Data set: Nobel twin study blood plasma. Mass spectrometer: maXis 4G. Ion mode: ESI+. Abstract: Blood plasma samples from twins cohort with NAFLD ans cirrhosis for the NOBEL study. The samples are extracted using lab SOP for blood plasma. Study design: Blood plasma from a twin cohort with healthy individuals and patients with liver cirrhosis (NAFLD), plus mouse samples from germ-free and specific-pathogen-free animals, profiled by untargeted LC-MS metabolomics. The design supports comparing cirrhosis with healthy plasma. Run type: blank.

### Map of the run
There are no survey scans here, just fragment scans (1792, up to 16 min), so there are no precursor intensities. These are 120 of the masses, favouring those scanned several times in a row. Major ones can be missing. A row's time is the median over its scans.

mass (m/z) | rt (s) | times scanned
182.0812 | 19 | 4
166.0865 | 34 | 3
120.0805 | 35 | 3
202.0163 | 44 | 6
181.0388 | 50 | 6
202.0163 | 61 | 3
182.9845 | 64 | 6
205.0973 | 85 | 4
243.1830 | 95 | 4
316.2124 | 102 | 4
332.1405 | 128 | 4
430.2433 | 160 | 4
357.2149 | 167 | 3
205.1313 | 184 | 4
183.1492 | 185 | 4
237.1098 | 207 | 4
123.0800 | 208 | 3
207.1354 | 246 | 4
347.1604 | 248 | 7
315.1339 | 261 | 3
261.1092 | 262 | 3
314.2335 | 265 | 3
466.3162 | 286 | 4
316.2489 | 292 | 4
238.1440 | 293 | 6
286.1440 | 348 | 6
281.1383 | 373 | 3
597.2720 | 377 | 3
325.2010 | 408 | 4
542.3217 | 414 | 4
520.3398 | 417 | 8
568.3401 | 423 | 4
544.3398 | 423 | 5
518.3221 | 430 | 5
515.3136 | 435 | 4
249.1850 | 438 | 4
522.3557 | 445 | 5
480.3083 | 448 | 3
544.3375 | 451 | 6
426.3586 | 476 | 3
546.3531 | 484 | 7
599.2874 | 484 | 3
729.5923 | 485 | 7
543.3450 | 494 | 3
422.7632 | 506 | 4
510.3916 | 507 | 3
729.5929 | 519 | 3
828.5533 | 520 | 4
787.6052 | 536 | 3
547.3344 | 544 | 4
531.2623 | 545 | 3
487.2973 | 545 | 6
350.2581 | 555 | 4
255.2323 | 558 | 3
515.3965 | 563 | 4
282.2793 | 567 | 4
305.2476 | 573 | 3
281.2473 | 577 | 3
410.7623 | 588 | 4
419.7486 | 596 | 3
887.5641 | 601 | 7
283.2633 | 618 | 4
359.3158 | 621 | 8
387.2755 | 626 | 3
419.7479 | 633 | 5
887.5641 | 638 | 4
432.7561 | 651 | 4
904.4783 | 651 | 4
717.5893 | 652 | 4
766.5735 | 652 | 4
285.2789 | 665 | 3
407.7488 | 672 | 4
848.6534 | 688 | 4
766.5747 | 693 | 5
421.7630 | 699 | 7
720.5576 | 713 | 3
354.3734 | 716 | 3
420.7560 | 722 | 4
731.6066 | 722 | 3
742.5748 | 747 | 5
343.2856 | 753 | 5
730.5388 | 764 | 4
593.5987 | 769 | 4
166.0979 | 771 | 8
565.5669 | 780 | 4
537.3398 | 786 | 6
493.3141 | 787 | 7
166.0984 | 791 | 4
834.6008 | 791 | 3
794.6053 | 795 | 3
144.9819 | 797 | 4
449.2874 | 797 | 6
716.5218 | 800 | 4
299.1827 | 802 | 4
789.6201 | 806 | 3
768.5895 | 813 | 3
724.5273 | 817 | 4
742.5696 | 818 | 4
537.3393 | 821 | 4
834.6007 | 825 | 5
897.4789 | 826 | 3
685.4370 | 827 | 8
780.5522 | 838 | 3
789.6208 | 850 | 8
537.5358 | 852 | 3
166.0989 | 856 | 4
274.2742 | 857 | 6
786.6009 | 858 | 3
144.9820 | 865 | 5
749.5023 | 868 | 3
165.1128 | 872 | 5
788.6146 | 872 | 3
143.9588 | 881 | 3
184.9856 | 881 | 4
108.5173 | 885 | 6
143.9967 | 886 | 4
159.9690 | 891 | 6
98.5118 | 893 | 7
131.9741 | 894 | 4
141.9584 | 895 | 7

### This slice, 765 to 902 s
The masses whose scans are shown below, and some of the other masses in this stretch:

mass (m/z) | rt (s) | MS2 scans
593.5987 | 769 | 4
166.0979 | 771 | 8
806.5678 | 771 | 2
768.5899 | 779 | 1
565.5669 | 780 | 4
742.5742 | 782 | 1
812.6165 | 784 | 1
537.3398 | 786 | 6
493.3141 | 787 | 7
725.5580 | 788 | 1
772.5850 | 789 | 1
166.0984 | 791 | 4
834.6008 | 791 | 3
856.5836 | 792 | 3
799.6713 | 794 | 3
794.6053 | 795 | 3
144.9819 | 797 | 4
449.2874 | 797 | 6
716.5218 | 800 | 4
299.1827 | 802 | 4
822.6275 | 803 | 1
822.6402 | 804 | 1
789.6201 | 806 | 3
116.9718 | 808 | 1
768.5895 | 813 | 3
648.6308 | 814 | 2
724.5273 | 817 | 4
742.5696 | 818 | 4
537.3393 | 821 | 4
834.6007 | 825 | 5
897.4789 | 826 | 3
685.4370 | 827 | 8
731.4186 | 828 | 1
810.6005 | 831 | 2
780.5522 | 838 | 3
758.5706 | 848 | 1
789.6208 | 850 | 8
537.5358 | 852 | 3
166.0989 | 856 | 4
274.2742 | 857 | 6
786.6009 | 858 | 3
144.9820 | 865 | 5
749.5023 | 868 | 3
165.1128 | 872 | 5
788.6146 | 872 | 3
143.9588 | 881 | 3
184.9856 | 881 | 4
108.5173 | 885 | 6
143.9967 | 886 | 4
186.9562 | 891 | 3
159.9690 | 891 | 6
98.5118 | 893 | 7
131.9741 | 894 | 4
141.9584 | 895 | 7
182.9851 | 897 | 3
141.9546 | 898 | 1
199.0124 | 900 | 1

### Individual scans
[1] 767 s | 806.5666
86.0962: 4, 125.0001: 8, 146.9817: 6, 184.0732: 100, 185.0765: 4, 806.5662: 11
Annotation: Lipid PC 38:6 (C46H80NO8P, [M+H]+); chains and positions are not fixed. Estimated probability 0.96.
Peaks:
- 86.0962 C5H12N+
- 125.0001 C2H6O4P+
- 184.0732 C5H15NO4P+
- 806.5662 C46H81NO8P+ precursor

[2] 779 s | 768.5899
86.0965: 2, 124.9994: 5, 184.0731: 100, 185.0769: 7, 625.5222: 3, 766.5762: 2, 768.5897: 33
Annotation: Level 3: PC O-36:4 | C44H82NO7P | [M+H]+. Sum composition; the individual chains are not resolved.
Peaks:
- 124.9994 C2H6O4P+
- 184.0731 C5H15NO4P+
- 768.5897 C44H83NO7P+ precursor

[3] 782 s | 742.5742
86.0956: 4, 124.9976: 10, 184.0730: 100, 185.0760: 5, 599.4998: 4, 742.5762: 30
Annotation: ether phosphatidylcholine; PC O-34:3; C42H80NO7P; [M+H]+. Sum composition; the individual chains are not resolved.
Peaks:
- 86.0956 C5H12N+
- 184.0730 C5H15NO4P+
- 599.4998 C39H67O4+
- 742.5762 C42H81NO7P+ precursor

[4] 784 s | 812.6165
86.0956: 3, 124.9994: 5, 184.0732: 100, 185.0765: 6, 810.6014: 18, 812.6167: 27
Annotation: PC 38:3, C46H86NO8P, [M+H]+; phosphatidylcholine by its class-specific fragments.
Peaks:
- 124.9994 C2H6O4P+
- 184.0732 C5H15NO4P+
- 812.6167 C46H87NO8P+ precursor

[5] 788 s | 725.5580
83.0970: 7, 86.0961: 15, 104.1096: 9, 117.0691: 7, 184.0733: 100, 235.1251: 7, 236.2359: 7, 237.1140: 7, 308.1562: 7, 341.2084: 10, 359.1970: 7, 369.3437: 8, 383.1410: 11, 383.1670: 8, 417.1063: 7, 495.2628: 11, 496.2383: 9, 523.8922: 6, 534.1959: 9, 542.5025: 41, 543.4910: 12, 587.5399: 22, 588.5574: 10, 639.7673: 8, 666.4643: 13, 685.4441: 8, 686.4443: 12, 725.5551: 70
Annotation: Probably SM 36:4;O2, C41H77N2O6P, as [M+H]+. Estimated probability 0.75.
Peaks:
- 86.0961 C5H12N+
- 117.0691 C9H9+
- 184.0733 C5H15NO4P+
- 236.2359 C16H30N+
- 341.2084 C15H34O6P+
- 725.5551 C41H78N2O6P+ precursor

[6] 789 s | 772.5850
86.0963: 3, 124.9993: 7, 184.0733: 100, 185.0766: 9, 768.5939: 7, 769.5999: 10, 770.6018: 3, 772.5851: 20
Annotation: Ion formula C43H83NO8P+; adduct and structure open. Estimated probability 1.00.
Peaks:
- 124.9993 C2H6O4P+
- 184.0733 C5H15NO4P+
- 772.5851 C43H83NO8P+ precursor

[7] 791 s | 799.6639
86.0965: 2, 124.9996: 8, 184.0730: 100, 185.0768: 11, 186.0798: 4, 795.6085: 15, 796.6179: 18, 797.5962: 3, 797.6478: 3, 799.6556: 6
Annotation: Probably SM 41:2;O2, C46H91N2O6P, as [M+H]+. Estimated probability 0.74.
Peaks:
- 124.9996 C2H6O4P+
- 184.0730 C5H15NO4P+

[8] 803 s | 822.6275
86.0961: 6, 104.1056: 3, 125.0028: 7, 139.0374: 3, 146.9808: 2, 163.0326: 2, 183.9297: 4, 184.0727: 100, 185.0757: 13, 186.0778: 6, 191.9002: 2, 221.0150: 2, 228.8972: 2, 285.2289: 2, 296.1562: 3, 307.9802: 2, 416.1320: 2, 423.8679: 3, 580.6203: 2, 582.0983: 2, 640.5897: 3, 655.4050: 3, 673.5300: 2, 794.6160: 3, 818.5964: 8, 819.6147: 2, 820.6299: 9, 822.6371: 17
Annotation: Probably PC O-40:6, C48H86NO7P, as [M+H]+. What was isolated is the M+2 isotope of that ion. Estimated probability 0.71.

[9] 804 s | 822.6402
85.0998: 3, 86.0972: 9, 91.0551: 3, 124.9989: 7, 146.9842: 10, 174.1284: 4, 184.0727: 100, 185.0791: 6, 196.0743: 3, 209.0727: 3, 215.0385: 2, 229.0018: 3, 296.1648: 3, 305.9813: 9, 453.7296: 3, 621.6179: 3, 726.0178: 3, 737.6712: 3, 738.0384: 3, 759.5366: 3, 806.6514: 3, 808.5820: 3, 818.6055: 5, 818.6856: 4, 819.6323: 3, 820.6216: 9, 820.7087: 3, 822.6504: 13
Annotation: Probably PC O-40:5, C48H88NO7P, as [M+H]+. Estimated probability 0.75.
Peaks:
- 124.9989 C2H6O4P+
- 146.9842 C4H4O4P+
- 184.0727 C5H15NO4P+

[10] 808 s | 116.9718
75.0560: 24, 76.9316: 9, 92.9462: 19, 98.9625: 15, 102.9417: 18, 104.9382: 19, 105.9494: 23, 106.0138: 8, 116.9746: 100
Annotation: Likely inorganic or metal-containing ion. Estimated probability 0.65.

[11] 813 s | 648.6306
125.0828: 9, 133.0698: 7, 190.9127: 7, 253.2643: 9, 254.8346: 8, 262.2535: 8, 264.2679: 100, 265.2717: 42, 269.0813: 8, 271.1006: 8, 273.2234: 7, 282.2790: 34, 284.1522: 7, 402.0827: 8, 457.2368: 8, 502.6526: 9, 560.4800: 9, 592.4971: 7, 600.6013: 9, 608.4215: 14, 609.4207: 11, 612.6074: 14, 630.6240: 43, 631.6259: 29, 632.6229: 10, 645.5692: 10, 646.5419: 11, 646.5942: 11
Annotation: Lipid: Cer 18:1;O2/24:1 (C42H81NO3, [M+H]+).
Peaks:
- 264.2679 C18H34N+
- 282.2790 C18H36NO+
- 612.6074 C42H78NO+ loss of 2 H2O

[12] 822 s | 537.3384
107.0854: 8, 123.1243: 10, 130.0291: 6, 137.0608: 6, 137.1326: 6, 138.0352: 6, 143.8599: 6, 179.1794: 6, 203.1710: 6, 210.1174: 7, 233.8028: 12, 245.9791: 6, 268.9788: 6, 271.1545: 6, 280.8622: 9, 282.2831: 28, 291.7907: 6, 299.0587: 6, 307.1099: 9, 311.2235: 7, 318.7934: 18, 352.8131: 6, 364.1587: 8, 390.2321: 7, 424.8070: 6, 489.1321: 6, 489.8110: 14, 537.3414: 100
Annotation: By mass alone: 137.1326 C10H17+, 107.0854 C8H11+.

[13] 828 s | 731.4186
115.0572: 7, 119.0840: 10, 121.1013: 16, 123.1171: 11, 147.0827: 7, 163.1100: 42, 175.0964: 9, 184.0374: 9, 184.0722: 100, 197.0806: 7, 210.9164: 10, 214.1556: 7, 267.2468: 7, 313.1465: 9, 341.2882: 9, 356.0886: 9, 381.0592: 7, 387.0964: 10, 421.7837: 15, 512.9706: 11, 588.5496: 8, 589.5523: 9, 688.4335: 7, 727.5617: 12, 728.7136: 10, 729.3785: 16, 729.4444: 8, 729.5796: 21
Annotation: By mass alone: 123.1171 C9H15+, 121.1013 C9H13+.

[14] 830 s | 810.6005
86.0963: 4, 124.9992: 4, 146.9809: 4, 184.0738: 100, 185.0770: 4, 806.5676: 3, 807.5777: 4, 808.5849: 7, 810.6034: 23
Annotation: Ion formula C46H85NO8P+; adduct and structure open. A better scan would help confirm this.

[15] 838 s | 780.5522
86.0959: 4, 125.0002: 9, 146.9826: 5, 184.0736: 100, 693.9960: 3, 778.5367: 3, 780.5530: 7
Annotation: Ion C44H79NO8P+, likely [M+H]+ of C44H78NO8P; structure open. Estimated probability 0.97.
Peaks:
- 86.0959 C5H12N+
- 125.0002 C2H6O4P+
- 184.0736 C5H15NO4P+
- 780.5530 C44H79NO8P+ precursor

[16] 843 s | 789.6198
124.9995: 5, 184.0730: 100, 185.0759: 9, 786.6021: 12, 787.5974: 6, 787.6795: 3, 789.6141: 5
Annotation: Probably PC 36:1, C44H86NO8P, as [M+H]+. What was isolated is the M+1 isotope of that ion. Estimated probability 0.78.

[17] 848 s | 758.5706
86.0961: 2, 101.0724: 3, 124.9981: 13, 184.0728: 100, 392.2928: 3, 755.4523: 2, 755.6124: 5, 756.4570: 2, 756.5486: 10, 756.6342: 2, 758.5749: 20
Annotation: phosphatidylcholine; PC 34:2; C42H80NO8P; [M+H]+.
Peaks:
- 184.0728 C5H15NO4P+
- 758.5749 C42H81NO8P+ precursor

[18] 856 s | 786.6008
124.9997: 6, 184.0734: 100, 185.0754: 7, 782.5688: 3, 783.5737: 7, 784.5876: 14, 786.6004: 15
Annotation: phosphatidylcholine; PC 36:2; C44H84NO8P; [M+H]+.
Peaks:
- 124.9997 C2H6O4P+
- 184.0734 C5H15NO4P+
- 786.6004 C44H85NO8P+ precursor

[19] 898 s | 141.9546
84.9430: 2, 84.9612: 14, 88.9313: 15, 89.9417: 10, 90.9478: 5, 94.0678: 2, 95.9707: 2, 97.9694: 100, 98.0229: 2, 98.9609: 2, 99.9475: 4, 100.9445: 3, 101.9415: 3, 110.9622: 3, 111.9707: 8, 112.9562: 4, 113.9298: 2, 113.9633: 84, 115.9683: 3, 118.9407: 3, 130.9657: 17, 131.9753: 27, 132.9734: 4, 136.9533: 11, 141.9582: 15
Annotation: Likely inorganic or metal-containing ion. Estimated probability 0.80.

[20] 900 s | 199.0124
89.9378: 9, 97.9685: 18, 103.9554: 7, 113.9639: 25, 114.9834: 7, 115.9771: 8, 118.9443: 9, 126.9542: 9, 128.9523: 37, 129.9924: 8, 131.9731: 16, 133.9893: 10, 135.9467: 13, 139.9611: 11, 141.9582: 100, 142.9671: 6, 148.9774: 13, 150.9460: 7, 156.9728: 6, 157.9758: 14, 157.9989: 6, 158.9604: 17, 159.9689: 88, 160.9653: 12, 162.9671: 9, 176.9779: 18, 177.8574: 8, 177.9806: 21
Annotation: Likely inorganic or metal-containing ion. Estimated probability 0.65.

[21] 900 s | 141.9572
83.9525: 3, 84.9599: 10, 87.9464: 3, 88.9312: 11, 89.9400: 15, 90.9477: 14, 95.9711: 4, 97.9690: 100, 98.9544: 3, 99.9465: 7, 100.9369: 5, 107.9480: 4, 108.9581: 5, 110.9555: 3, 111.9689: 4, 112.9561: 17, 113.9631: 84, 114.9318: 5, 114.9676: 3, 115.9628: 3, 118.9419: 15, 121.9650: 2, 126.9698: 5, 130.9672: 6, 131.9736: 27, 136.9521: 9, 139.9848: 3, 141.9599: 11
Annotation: Likely inorganic or metal-containing ion. Estimated probability 0.80.

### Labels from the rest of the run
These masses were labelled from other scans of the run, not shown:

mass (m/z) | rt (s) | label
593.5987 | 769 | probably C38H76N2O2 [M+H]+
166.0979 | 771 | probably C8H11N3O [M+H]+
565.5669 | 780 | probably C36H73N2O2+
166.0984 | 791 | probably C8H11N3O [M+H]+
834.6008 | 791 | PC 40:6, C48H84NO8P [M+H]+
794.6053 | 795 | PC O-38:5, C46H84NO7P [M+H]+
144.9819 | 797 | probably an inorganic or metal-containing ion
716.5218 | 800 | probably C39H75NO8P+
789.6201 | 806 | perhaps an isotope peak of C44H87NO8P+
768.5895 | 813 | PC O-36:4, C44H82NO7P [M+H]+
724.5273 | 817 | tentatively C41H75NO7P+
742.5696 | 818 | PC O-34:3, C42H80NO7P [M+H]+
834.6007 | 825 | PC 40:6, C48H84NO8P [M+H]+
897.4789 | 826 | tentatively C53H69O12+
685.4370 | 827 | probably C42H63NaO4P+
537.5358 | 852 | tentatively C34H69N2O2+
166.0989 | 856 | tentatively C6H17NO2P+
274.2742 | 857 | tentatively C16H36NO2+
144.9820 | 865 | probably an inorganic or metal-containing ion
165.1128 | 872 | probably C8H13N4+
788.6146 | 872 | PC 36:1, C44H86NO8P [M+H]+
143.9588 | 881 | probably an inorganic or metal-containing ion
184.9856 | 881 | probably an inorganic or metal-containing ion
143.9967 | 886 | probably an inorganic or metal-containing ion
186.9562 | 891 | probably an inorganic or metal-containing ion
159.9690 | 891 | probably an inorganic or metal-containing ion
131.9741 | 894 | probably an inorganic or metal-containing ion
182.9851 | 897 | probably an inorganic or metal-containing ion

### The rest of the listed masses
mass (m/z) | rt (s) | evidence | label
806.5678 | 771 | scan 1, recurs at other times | PC 38:6, C46H80NO8P [M+H]+ (perhaps background, or a peak's tail)
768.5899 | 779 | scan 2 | PC O-36:4, C44H82NO7P [M+H]+
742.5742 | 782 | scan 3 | PC O-34:3, C42H80NO7P [M+H]+
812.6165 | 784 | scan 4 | PC 38:3, C46H86NO8P [M+H]+
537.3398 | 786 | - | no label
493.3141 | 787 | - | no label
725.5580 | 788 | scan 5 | likely SM 36:4;O2, C41H77N2O6P [M+H]+
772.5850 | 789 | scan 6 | C43H83NO8P+
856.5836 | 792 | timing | probably [M+Na]+ of the molecule that gives 834.6008 (PC 40:6)
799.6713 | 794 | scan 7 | likely SM 41:2;O2, C46H91N2O6P [M+H]+
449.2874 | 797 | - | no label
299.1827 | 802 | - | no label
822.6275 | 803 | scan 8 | perhaps an isotope peak of C48H87NO7P+
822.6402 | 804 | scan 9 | likely PC O-40:5, C48H88NO7P [M+H]+
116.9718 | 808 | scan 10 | probably an inorganic or metal-containing ion
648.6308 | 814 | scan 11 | Cer 18:1;O2/24:1, C42H81NO3 [M+H]+
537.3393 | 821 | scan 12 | no label
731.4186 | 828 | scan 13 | no label
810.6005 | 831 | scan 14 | probably C46H85NO8P+
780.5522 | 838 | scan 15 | probably C44H78NO8P [M+H]+
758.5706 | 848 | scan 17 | PC 34:2, C42H80NO8P [M+H]+
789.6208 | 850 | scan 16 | perhaps an isotope peak of C44H87NO8P+
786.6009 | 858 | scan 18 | PC 36:2, C44H84NO8P [M+H]+
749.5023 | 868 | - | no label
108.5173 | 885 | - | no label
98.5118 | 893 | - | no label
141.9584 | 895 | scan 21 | probably an inorganic or metal-containing ion
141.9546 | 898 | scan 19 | probably an inorganic or metal-containing ion
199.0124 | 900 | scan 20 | probably an inorganic or metal-containing ion

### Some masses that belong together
- At 791 s, 2 masses probably come from one molecule, PC 40:6 (C48H84NO8P): 834.6008 [M+H]+ and 856.5836 [M+Na]+.